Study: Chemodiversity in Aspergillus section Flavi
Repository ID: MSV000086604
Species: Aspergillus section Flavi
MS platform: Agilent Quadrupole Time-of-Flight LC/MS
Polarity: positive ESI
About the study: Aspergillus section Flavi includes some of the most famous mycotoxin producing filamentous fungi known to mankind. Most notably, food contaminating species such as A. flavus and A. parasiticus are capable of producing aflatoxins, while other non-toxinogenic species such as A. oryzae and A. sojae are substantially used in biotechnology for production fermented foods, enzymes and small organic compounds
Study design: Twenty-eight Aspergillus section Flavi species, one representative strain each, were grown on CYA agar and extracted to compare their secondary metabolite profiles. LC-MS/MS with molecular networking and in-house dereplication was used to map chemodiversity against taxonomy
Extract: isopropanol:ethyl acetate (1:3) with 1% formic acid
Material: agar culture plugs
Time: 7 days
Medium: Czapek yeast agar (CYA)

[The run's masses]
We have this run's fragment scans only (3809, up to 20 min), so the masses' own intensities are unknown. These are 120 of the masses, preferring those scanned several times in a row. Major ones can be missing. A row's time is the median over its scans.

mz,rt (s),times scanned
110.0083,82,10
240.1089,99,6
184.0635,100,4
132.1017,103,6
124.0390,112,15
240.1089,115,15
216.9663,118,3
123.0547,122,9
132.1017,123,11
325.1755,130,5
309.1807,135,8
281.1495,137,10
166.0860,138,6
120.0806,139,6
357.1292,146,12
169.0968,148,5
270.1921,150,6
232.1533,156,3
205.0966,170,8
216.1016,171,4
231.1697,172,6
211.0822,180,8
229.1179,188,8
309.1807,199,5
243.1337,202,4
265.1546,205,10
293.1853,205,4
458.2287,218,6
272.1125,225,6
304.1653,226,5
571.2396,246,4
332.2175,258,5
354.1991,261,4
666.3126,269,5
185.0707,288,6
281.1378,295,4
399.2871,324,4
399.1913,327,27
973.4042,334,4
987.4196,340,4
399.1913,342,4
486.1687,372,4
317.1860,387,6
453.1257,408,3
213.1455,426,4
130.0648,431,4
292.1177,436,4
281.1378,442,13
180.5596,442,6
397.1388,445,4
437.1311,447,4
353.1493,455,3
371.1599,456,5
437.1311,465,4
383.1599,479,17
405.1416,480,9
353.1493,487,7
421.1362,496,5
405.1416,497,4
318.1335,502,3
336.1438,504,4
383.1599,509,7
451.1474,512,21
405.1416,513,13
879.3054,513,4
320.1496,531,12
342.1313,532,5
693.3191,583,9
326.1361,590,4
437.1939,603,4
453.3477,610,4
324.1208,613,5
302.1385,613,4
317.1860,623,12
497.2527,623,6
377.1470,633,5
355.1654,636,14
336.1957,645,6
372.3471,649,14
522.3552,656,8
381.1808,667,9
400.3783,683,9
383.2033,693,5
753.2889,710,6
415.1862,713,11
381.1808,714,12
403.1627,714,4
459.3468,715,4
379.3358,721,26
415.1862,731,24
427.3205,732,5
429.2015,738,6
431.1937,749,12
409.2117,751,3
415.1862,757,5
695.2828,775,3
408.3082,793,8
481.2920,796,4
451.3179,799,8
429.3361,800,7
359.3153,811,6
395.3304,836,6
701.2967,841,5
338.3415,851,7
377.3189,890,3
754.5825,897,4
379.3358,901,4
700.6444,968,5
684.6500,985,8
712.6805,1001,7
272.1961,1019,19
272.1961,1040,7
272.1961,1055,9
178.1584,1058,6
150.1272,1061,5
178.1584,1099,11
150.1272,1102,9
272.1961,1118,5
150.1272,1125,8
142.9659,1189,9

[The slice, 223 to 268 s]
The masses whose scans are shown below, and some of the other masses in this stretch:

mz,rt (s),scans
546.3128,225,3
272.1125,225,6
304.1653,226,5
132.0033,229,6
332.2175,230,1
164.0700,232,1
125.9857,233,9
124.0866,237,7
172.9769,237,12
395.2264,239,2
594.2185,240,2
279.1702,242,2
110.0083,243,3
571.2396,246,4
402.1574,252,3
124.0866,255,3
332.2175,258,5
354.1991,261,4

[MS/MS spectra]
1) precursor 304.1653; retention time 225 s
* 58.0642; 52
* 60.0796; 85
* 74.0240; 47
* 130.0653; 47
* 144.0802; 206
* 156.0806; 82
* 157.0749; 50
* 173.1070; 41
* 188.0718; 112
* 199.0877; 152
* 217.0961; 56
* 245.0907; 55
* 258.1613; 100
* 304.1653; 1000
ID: The ion is C16H22N3O3+.
Peaks: 304.1653 C16H22N3O3+ (precursor); 245.0907 C13H13N2O3+ (C3H9N lost); 217.0961 C12H13N2O2+ (C4H9NO lost); 173.1070 C11H13N2+; 157.0749 C10H9N2+; 156.0806 C11H10N+; 144.0802 C10H10N+; 130.0653 C9H8N+; 74.0240 C2H4NO2+; 60.0796 C3H10N+; 58.0642 C3H8N+
Possible structures for C16H22N3O3 [M]+ (probability): C[N+](C)(C)CC(=O)NC(Cc1c[nH]c2ccccc12)C(=O)O (in silico) (22%); something else (78%)

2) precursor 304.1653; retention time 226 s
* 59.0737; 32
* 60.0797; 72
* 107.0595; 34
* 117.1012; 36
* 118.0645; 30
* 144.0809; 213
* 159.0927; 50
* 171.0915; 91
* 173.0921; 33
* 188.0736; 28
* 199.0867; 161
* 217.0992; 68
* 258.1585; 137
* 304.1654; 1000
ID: The ion is C16H22N3O3+.
Peaks: 304.1654 C16H22N3O3+ (precursor); 258.1585 C15H20N3O+ (CH2O2 lost); 199.0867 C12H11N2O+; 173.0921 C7H13N2O3+; 171.0915 C11H11N2+; 144.0809 C10H10N+; 118.0645 C8H8N+; 117.1012 C5H13N2O+; 107.0595 C6H7N2+; 60.0797 C3H10N+
Possible structures for C16H22N3O3 [M]+ (probability): C[N+](C)(C)CC(=O)NC(Cc1c[nH]c2ccccc12)C(=O)O (in silico) (22%); something else (78%)

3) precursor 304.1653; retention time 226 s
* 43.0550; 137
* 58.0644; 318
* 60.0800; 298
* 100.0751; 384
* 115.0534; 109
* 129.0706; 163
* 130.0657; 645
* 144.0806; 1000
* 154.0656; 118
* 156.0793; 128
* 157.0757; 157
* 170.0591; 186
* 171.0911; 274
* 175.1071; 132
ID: The ion is C16H22N3O3+. A better scan would help confirm this.
Peaks: 175.1071 C7H15N2O3+; 171.0911 C11H11N2+; 170.0591 C11H8NO+; 157.0757 C10H9N2+; 154.0656 C11H8N+; 144.0806 C10H10N+; 130.0657 C9H8N+; 115.0534 C9H7+; 100.0751 C5H10NO+; 60.0800 C3H10N+; 58.0644 C3H8N+; 43.0550 C3H7+
Possible structures for C16H22N3O3 [M]+ (probability): C[N+](C)(C)CC(=O)NC(Cc1c[nH]c2ccccc12)C(=O)O (in silico) (20%); something else (80%)

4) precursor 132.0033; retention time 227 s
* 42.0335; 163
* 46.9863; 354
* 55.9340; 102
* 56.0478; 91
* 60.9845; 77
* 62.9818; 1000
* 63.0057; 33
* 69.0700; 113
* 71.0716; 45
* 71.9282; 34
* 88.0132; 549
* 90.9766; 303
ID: Likely inorganic or metal-containing ion.

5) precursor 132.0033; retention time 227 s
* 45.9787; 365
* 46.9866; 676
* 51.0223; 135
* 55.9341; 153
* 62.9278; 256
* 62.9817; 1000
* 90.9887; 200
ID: Likely inorganic or metal-containing ion.

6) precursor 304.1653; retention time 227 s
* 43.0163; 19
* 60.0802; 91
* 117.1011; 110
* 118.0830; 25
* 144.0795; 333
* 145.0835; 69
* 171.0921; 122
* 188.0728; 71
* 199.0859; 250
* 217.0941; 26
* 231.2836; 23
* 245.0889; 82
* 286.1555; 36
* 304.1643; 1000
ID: The ion is C16H22N3O3+.
Peaks: 304.1643 C16H22N3O3+ (precursor); 286.1555 C16H20N3O2+ (H2O lost); 199.0859 C12H11N2O+; 171.0921 C11H11N2+; 144.0795 C10H10N+; 117.1011 C5H13N2O+; 60.0802 C3H10N+
Possible structures for C16H22N3O3 [M]+ (probability): C[N+](C)(C)CC(=O)NC(Cc1c[nH]c2ccccc12)C(=O)O (in silico) (22%); something else (78%)

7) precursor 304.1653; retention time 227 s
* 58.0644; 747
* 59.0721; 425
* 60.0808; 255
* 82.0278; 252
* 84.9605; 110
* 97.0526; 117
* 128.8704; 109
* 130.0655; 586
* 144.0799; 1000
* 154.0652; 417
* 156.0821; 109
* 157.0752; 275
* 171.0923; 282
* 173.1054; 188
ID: The ion is C16H22N3O3+. A better scan would help confirm this.
Peaks: 171.0923 C11H11N2+; 157.0752 C10H9N2+; 154.0652 C11H8N+; 144.0799 C10H10N+; 130.0655 C9H8N+; 82.0278 C4H4NO+; 60.0808 C3H10N+; 58.0644 C3H8N+
Possible structures for C16H22N3O3 [M]+ (probability): C[N+](C)(C)CC(=O)NC(Cc1c[nH]c2ccccc12)C(=O)O (in silico) (20%); something else (80%)

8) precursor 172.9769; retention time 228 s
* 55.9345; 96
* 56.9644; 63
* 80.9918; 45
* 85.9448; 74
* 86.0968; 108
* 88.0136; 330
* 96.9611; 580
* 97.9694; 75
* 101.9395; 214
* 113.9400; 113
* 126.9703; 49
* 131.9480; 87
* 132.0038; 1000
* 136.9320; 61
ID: Likely inorganic or metal-containing ion.

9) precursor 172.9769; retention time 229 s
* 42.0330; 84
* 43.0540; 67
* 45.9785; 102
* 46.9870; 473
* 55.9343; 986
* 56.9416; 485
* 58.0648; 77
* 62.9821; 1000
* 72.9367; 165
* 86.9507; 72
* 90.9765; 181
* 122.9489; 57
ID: Likely inorganic or metal-containing ion.

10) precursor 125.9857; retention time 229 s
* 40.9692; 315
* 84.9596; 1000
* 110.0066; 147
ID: Likely inorganic or metal-containing ion.

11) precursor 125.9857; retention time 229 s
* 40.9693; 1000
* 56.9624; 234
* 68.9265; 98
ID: Likely inorganic or metal-containing ion. A better scan would help confirm this.

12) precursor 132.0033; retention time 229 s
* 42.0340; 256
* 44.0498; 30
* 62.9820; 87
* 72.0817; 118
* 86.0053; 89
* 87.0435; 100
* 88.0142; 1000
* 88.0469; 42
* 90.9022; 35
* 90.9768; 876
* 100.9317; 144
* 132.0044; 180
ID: Likely inorganic or metal-containing ion. A better scan would help confirm this.

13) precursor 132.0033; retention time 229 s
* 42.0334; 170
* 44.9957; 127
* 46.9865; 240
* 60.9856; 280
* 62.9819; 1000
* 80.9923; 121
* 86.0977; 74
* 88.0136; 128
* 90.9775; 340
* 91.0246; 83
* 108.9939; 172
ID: Likely inorganic or metal-containing ion.

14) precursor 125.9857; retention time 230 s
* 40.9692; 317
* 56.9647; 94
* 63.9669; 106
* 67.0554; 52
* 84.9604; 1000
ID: Likely inorganic or metal-containing ion.

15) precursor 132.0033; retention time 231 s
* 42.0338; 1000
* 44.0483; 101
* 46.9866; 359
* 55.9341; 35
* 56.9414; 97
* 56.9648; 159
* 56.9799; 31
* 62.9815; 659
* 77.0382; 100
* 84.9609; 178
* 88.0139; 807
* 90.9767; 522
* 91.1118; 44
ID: Likely inorganic or metal-containing ion.

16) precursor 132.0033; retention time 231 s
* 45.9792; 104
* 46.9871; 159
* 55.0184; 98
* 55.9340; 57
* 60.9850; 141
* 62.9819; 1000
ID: Likely inorganic or metal-containing ion.

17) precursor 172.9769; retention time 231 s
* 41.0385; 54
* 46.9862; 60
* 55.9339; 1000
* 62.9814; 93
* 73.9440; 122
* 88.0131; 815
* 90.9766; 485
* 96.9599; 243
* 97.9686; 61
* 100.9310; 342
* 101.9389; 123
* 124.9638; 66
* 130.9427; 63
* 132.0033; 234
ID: Likely inorganic or metal-containing ion.

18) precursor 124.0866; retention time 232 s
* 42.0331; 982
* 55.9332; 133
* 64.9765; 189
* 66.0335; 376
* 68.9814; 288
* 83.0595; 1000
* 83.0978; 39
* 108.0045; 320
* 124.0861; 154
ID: The ion is C6H10N3+.
Peaks: 124.0861 C6H10N3+ (precursor); 83.0595 C4H7N2+ (C2H3N lost); 66.0335 C4H4N+ (C2H6N2 lost); 42.0331 C2H4N+ (C4H6N2 lost)

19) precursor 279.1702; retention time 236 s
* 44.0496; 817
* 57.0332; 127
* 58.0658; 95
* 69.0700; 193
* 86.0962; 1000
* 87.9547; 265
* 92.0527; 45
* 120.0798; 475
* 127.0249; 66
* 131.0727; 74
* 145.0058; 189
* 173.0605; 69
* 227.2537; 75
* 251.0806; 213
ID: H-Ile-Phe, CCC(C)C(N)C(=O)NC(Cc1ccccc1)C(=O)O or a close isomer (C15H22N2O3, [M+H]+).
Peaks: 120.0798 C8H10N+; 86.0962 C5H12N+; 69.0700 C5H9+; 58.0658 C3H8N+; 57.0332 C3H5O+; 44.0496 C2H6N+

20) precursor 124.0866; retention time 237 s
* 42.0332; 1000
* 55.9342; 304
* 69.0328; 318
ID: C6H10N3+; most likely C6H9N3 as [M+H]+. No structure assigned.
Peaks: 42.0332 C2H4N+ (C4H6N2 lost)
Possible structures for C6H9N3 [M+H]+ (probability): 3,3'-Iminobispropanenitrile, N#CCCNCCC#N (18%); N-ethynyl-1,4,5,6-tetrahydropyrimidin-2-amine, C#CNC1=NCCCN1 (5%); benzene-1,3,5-triamine, Nc1cc(N)cc(N)c1 (4%); something else (73%)

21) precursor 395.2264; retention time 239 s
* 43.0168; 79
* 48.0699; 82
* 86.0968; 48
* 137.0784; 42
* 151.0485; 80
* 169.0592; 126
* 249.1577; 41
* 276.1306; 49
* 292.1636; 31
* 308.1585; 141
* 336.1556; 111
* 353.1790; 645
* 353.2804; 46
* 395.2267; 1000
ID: Mass differences fit C3H6 to 353.1790. Low-mass fragments fit 86.0968 C5H12N+, 43.0168 C2H3O+.

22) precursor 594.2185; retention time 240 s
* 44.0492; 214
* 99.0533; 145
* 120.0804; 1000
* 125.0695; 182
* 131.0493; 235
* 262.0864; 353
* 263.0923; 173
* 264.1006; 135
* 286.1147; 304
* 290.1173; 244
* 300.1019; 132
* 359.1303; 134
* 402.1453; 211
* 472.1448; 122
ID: Low-mass fragments fit 120.0804 C8H10N+, 44.0492 C2H6N+. Commonly read as 120.0804 (phenylalanine immonium), though other structures fit.

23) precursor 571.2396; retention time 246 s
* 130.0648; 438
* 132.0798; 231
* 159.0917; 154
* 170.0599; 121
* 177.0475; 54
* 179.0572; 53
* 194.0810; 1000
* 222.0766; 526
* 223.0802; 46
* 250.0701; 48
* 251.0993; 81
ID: The ion is C28H35N4O9+.
Peaks: 250.0701 C12H12NO5+; 222.0766 C11H12NO4+; 194.0810 C10H12NO3+; 170.0599 C11H8NO+; 159.0917 C10H11N2+; 132.0798 C9H10N+; 130.0648 C9H8N+

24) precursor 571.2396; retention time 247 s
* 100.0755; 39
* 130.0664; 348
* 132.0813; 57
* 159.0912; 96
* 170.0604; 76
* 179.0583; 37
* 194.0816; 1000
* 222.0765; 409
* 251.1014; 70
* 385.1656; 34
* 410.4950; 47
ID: C28H35N4O9+; most likely C28H34N4O9 as [M+H]+. No structure assigned.
Peaks: 251.1014 C12H15N2O4+; 222.0765 C11H12NO4+; 194.0816 C10H12NO3+; 170.0604 C11H8NO+; 159.0912 C10H11N2+; 132.0813 C9H10N+
Possible structures for C28H34N4O9 [M+H]+ (probability): TMC-2A, COc1c(O)cc2c(c1O)CN(C(=O)C(N)Cc1c[nH]c3ccccc13)C(C(=O)NC(CC(CO)CO)C(=O)O)C2 (50%); COc1cc2c(c(O)c1O)CC(C(=O)NC(CC(CO)CO)C(=O)O)N(C(=O)C(N)Cc1c[nH]c3ccccc13)C2 (in silico) (4%); something else (46%)

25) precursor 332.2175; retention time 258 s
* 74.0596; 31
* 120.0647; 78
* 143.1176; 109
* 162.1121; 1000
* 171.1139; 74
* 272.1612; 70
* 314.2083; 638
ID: C15H30N3O5+; most likely C15H29N3O5 as [M+H]+. No structure assigned.
Peaks: 314.2083 C15H28N3O4+ (H2O lost); 162.1121 C7H16NO3+; 143.1176 C7H15N2O+; 120.0647 C4H10NO3+

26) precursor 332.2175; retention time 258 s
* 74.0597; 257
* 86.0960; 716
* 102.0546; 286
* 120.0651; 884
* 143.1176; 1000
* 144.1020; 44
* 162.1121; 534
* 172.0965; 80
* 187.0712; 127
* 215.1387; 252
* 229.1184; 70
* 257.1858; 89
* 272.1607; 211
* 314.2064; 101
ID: C15H30N3O5+; most likely C15H29N3O5 as [M+H]+. No structure assigned. Class: Carboxylic acids and derivatives.
Peaks: 314.2064 C15H28N3O4+ (H2O lost); 272.1607 C12H22N3O4+ (C3H8O lost); 257.1858 C13H25N2O3+ (C2H5NO2 lost); 229.1184 C10H17N2O4+; 215.1387 C10H19N2O3+; 187.0712 C7H11N2O4+; 172.0965 C8H14NO3+; 162.1121 C7H16NO3+; 144.1020 C7H14NO2+; 143.1176 C7H15N2O+; 120.0651 C4H10NO3+; 102.0546 C4H8NO2+; 86.0960 C5H12N+; 74.0597 C3H8NO+

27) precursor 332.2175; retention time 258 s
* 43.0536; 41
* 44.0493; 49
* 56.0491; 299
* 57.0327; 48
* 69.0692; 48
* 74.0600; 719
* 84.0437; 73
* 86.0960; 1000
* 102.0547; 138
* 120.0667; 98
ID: C15H30N3O5+; most likely C15H29N3O5 as [M+H]+. No structure assigned.
Peaks: 102.0547 C4H8NO2+; 86.0960 C5H12N+; 84.0437 C4H6NO+; 74.0600 C3H8NO+; 69.0692 C5H9+; 57.0327 C3H5O+; 56.0491 C3H6N+; 44.0493 C2H6N+; 43.0536 C3H7+

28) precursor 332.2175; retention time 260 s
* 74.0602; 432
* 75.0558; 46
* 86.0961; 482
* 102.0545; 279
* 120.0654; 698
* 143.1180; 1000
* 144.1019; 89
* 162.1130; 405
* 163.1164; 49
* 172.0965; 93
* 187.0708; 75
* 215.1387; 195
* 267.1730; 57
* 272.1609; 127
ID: C15H30N3O5+; most likely C15H29N3O5 as [M+H]+. No structure assigned. Class: Carboxylic acids and derivatives.
Peaks: 215.1387 C10H19N2O3+; 187.0708 C7H11N2O4+; 172.0965 C8H14NO3+; 162.1130 C7H16NO3+; 144.1019 C7H14NO2+; 143.1180 C7H15N2O+; 120.0654 C4H10NO3+; 102.0545 C4H8NO2+; 86.0961 C5H12N+; 75.0558 C2H7N2O+; 74.0602 C3H8NO+

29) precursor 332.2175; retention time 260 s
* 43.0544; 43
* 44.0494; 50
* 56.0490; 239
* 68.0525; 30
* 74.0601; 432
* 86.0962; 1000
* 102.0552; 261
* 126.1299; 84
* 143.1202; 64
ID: C15H30N3O5+; most likely C15H29N3O5 as [M+H]+. No structure assigned.
Peaks: 102.0552 C4H8NO2+; 86.0962 C5H12N+; 74.0601 C3H8NO+; 56.0490 C3H6N+; 44.0494 C2H6N+; 43.0544 C3H7+

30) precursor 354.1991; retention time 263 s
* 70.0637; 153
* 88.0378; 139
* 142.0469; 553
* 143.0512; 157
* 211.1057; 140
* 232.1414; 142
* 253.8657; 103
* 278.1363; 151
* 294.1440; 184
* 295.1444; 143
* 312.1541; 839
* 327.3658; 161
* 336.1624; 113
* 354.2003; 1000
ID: Elutes with scan 25, and the two masses fit one molecule, C15H29N3O5, as [M+H]+ there and [M+Na]+ here. So this ion is probably C15H29N3NaO5+.
Peaks: 354.2003 C15H29N3NaO5+ (precursor); 312.1541 C12H23N3NaO5+ (C3H6 lost); 278.1363 C13H21NNaO4+ (C2H8N2O lost); 232.1414 C11H19N3NaO+; 211.1057 C8H16N2NaO3+; 142.0469 C4H9NNaO3+

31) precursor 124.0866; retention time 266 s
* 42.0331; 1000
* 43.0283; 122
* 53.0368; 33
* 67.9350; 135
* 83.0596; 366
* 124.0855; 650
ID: The ion is C6H10N3+.
Peaks: 124.0855 C6H10N3+ (precursor); 83.0596 C4H7N2+ (C2H3N lost); 42.0331 C2H4N+ (C4H6N2 lost)

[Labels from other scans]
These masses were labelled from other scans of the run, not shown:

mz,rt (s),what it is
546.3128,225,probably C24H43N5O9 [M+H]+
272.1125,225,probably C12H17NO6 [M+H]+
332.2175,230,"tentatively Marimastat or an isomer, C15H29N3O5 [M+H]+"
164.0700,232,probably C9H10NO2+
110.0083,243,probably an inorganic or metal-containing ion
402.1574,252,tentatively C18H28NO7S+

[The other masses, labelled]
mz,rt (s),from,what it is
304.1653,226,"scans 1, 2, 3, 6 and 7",C16H22N3O3+
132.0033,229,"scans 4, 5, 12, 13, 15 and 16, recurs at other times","probably an inorganic or metal-containing ion (perhaps background, or a peak's tail)"
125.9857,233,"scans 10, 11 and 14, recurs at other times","probably an inorganic or metal-containing ion (perhaps background, or a peak's tail)"
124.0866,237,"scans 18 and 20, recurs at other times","probably C6H9N3 [M+H]+ (perhaps background, or a peak's tail)"
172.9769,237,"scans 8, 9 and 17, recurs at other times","probably an inorganic or metal-containing ion (perhaps background, or a peak's tail)"
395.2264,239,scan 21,not assigned
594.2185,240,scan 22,not assigned
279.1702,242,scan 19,"H-Ile-Phe or an isomer, C15H22N2O3 [M+H]+"
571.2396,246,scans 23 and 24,probably C28H34N4O9 [M+H]+
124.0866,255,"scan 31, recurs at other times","C6H10N3+ (perhaps background, or a peak's tail)"
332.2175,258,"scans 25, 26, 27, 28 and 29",probably C15H29N3O5 [M+H]+
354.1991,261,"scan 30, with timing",probably [M+Na]+ of the molecule that gives 332.2175 (C15H29N3O5)

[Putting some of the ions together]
- At 258 s, 2 masses probably come from one molecule, C15H29N3O5: 332.2175 [M+H]+ and 354.1991 [M+Na]+.